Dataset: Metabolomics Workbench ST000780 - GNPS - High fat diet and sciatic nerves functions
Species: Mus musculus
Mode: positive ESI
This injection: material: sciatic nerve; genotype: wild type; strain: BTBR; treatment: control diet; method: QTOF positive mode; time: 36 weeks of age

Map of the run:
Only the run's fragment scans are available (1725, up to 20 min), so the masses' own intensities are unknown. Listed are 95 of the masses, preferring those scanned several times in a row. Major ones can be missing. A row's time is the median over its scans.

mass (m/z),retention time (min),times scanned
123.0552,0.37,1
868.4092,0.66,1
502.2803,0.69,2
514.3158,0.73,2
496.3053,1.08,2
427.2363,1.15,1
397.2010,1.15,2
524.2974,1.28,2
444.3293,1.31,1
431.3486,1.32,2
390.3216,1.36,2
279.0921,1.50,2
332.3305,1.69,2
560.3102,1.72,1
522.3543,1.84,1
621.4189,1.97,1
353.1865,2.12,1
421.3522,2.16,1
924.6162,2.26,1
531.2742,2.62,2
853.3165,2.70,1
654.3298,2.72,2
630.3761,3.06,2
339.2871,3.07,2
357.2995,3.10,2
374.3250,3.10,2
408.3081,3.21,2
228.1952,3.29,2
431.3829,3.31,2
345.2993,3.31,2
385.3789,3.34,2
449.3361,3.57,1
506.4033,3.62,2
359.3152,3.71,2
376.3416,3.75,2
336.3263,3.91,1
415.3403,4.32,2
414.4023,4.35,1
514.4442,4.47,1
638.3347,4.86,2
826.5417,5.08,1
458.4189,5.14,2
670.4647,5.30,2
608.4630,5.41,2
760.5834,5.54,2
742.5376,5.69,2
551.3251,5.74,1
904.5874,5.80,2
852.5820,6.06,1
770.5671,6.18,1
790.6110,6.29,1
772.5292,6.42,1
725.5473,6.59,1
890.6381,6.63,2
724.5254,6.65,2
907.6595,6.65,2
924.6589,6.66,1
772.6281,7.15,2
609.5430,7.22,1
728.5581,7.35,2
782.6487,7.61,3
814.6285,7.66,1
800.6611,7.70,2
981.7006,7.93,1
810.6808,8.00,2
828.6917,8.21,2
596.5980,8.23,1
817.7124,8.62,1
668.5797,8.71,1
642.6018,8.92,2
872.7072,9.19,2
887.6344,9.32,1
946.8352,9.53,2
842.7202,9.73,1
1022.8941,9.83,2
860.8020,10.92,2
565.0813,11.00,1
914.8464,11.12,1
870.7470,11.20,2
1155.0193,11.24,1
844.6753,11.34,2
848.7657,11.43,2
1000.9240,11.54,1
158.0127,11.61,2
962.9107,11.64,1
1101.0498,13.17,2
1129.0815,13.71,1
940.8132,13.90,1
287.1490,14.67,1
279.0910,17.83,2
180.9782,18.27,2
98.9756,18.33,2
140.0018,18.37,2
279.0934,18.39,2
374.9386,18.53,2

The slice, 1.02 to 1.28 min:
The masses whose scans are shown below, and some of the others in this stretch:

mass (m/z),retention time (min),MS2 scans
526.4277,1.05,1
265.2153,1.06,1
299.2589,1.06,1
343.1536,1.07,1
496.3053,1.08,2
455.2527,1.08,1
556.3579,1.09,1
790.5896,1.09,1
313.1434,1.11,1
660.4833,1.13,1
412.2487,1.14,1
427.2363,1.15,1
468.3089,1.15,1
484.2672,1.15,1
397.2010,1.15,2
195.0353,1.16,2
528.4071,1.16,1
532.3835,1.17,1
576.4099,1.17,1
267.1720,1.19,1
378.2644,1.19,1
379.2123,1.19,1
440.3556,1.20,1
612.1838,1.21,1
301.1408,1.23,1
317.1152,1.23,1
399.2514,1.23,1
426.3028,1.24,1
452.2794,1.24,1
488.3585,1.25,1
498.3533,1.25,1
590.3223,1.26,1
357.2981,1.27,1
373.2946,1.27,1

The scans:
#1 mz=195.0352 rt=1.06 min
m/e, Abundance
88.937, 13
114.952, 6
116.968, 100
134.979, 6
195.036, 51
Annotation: Likely inorganic or metal-containing ion.

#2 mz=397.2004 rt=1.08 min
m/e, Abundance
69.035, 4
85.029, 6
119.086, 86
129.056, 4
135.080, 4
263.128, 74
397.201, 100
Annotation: Ion formula C24H29O5+; adduct and structure open.
Possible structures for C24H30O6 [M+H-H2O]+ (probability): Dimethyldibenzylidene sorbitol, Cc1ccc(C2OC3COC(c4ccc(C)c(C)c4)OC3C(C(O)CO)O2)cc1C 0.21; Cc1ccc(C)c(C2OC3COC(c4cc(C)ccc4C)OC3C(C(O)CO)O2)c1 0.04; none of these 0.75
Peak formulas, by exact mass: m/z 397.201 C24H29O5+ (precursor); m/z 263.128 C15H19O4+ (loss of C9H10O); m/z 135.080 C9H11O+; m/z 129.056 C6H9O3+; m/z 119.086 C9H11+; m/z 85.029 C4H5O2+; m/z 69.035 C4H5O+

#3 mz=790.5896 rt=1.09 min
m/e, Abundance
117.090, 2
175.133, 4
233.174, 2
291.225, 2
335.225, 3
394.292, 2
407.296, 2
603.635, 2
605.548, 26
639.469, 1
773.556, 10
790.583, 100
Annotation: C39H84NO14+; most likely C39H80O14 as [M+NH4]+. No structure assigned.

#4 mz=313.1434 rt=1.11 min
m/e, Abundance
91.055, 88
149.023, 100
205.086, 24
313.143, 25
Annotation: [M+H]+ of C19H20O4; probably Benzyl butyl phthalate, CCCCOC(=O)c1ccccc1C(=O)OCc1ccccc1 or a near isomer.
Possible structures for C19H20O4 [M+H]+ (probability): Benzyl butyl phthalate, CCCCOC(=O)c1ccccc1C(=O)OCc1ccccc1 0.45; none of these 0.55
Peak formulas, by exact mass: m/z 313.143 C19H21O4+ (precursor); m/z 205.086 C12H13O3+ (loss of C7H8O); m/z 149.023 C8H5O3+ (loss of C11H16O); m/z 91.055 C7H7+

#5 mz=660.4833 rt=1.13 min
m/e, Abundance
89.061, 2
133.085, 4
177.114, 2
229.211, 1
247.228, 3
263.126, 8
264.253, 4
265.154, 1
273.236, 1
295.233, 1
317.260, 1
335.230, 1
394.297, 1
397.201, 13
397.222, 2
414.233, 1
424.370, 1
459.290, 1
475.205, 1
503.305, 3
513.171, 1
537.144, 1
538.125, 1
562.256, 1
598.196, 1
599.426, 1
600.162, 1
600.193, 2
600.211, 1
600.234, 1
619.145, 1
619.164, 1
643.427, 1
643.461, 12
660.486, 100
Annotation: Neutral losses: NH3 to 643.461. Low-mass fragments fit 89.061 C4H9O2+.

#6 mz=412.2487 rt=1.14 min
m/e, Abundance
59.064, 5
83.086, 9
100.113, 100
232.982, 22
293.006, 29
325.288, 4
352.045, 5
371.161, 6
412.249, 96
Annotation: Formula candidates: C25H34NO4+, score 0.12. Low-mass fragments fit 100.113 C6H14N+, 83.086 C6H11+.

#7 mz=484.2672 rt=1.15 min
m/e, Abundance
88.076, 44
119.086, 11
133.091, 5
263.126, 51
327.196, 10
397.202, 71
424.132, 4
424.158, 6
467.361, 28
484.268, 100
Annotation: Formula candidates: C28H38NO6+, score 0.44. Low-mass fragments fit 119.086 C9H11+, 88.076 C4H10NO+.

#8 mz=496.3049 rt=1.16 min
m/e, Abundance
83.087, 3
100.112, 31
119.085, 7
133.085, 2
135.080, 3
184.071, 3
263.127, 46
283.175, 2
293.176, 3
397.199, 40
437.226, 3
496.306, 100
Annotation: Low-mass fragments fit 119.085 C9H11+, 100.112 C6H14N+.

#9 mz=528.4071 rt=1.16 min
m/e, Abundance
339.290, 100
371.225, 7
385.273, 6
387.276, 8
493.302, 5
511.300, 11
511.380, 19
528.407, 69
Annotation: Best ion formula, uncertain: C26H58NO9+. Some main peaks are unassigned, so the spectrum may be mixed.

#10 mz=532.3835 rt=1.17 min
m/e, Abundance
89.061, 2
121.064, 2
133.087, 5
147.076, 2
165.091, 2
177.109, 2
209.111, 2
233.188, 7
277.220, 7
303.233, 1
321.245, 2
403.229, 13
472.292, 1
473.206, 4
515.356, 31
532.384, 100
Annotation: [M+NH4]+ of C28H50O8; best candidate, uncertain: CC(C)(C)CC(C)(C)c1ccc(OCCOCCOCCOCCOCCOCCOCCO)cc1. This scan alone may not settle the call.
Possible structures for C28H50O8 [M+NH4]+ (probability): CC(C)(C)CC(C)(C)c1ccc(OCCOCCOCCOCCOCCOCCOCCO)cc1 0.68; CCCCCC(C)(C)c1ccc(OCCOCCOCCOCCOCCOCCOCCO)cc1 0.03; none of these 0.29
Peak formulas, by exact mass: m/z 532.384 C28H54NO8+ (precursor); m/z 515.356 C28H51O8+ (loss of NH3); m/z 233.188 C16H25O+; m/z 165.091 C10H13O2+; m/z 121.064 C8H9O+

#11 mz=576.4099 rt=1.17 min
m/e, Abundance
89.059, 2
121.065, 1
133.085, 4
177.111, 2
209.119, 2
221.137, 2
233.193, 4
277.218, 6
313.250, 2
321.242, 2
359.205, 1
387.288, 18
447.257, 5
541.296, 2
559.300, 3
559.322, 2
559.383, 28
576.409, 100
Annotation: [M+NH4]+ of C30H54O9; best candidate, uncertain: Anapoe-X-114, CC(C)(C)CC(C)(C)c1ccc(OCCOCCOCCOCCOCCOCCOCCOCCO)cc1.
Possible structures for C30H54O9 [M+NH4]+ (probability): Anapoe-X-114, CC(C)(C)CC(C)(C)c1ccc(OCCOCCOCCOCCOCCOCCOCCOCCO)cc1 0.59; none of these 0.41
Peak formulas, by exact mass: m/z 576.409 C30H58NO9+ (precursor); m/z 559.383 C30H55O9+ (loss of NH3); m/z 447.257 C22H39O9+ (loss of C8H19N); m/z 359.205 C18H31O7+; m/z 277.218 C18H29O2+; m/z 221.137 C10H21O5+; m/z 209.119 C12H17O3+; m/z 177.111 C8H17O4+; m/z 133.085 C6H13O3+; m/z 121.065 C8H9O+; m/z 89.059 C4H9O2+

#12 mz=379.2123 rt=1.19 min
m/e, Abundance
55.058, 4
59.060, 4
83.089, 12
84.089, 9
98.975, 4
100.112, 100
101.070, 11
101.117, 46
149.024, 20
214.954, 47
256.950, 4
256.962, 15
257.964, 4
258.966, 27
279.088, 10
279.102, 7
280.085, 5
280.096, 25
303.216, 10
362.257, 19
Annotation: Best ion formula, uncertain: C22H27N4O2+.

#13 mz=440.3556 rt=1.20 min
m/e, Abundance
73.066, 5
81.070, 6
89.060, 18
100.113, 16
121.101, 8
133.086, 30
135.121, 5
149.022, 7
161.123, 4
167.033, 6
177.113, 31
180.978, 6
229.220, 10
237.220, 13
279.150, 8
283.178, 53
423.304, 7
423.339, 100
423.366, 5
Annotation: Ion formula C22H50NO7+; adduct and structure open. This scan alone may not settle the call.

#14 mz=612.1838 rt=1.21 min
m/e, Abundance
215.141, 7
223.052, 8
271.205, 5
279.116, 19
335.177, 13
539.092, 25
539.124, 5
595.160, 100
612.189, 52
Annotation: Formula candidates: C29H30N3O12+, score 0.09. Neutral losses: NH3 to 595.160.

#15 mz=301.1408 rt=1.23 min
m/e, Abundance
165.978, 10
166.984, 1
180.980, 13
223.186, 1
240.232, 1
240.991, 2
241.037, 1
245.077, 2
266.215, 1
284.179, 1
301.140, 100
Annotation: Best ion formula, uncertain: C16H22NaO4+.

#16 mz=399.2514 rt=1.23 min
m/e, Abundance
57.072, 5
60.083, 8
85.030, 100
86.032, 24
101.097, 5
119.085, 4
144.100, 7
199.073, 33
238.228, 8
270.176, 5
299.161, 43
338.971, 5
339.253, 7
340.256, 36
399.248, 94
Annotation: [M+H]+ of C18H39O7P: Tri(butoxyethyl)phosphate, CCCCOCCOP(=O)(OCCOCCCC)OCCOCCCC.

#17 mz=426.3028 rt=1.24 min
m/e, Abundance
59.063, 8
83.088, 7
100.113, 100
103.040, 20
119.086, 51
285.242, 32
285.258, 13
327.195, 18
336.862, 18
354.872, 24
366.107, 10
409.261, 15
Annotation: Formula candidates: C24H44NO3S+, score 0.35. Low-mass fragments fit 119.086 C9H11+, 100.113 C6H14N+.

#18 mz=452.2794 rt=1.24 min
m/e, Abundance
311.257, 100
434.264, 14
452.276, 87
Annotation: A weak lead: LPE 16:1, C21H42NO7P, [M+H]+.
Peak formulas, by exact mass: m/z 452.276 C21H43NO7P+ (precursor); m/z 434.264 C21H41NO6P+ (loss of H2O); m/z 311.257 C19H35O3+ (loss of C2H8NO4P)

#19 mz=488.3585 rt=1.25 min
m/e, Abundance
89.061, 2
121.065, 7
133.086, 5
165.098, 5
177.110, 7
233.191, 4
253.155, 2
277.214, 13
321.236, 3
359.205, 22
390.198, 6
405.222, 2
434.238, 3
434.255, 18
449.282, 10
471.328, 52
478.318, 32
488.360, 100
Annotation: Ion formula C26H50NO7+; adduct and structure open. This scan alone may not settle the call.

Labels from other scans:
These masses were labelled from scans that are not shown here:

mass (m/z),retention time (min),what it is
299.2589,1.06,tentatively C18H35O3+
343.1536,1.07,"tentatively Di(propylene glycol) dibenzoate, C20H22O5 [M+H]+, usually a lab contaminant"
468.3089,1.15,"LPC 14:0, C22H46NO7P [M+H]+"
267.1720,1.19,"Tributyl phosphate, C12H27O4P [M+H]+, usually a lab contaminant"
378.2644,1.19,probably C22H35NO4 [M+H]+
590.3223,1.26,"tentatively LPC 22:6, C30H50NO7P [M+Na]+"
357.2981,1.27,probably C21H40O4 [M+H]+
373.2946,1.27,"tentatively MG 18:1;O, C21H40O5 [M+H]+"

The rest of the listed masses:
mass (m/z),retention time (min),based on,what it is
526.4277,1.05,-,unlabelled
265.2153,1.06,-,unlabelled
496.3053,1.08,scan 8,unlabelled
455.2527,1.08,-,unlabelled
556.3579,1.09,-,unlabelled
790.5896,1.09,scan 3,probably C39H80O14 [M+NH4]+
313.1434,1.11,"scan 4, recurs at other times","likely Benzyl butyl phthalate or an isomer, C19H20O4 [M+H]+, usually a lab contaminant (perhaps background, or a peak's tail)"
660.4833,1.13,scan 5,unlabelled
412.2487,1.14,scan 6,unlabelled
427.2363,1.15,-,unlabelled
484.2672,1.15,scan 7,unlabelled
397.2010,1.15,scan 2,C24H29O5+
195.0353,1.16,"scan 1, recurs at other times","probably an inorganic or metal-containing ion (perhaps background, or a peak's tail)"
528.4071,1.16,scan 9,tentatively C26H58NO9+ (the spectrum may be mixed)
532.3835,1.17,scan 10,"tentatively CC(C)(C)CC(C)(C)c1ccc(OCCOCCOCCOCCOCCOCCOCCO)cc1, C28H50O8 [M+NH4]+, usually a lab contaminant"
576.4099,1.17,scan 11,"tentatively Anapoe-X-114, C30H54O9 [M+NH4]+, usually a lab contaminant"
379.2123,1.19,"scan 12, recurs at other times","tentatively C22H27N4O2+ (perhaps background, or a peak's tail)"
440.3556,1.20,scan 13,probably C22H50NO7+
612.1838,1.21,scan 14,unlabelled
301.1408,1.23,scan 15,tentatively C16H22NaO4+
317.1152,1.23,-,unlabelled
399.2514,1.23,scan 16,"likely Tri(butoxyethyl)phosphate, C18H39O7P [M+H]+, usually a lab contaminant"
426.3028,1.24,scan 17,unlabelled
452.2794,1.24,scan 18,"tentatively LPE 16:1, C21H42NO7P [M+H]+"
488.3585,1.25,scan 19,probably C26H50NO7+
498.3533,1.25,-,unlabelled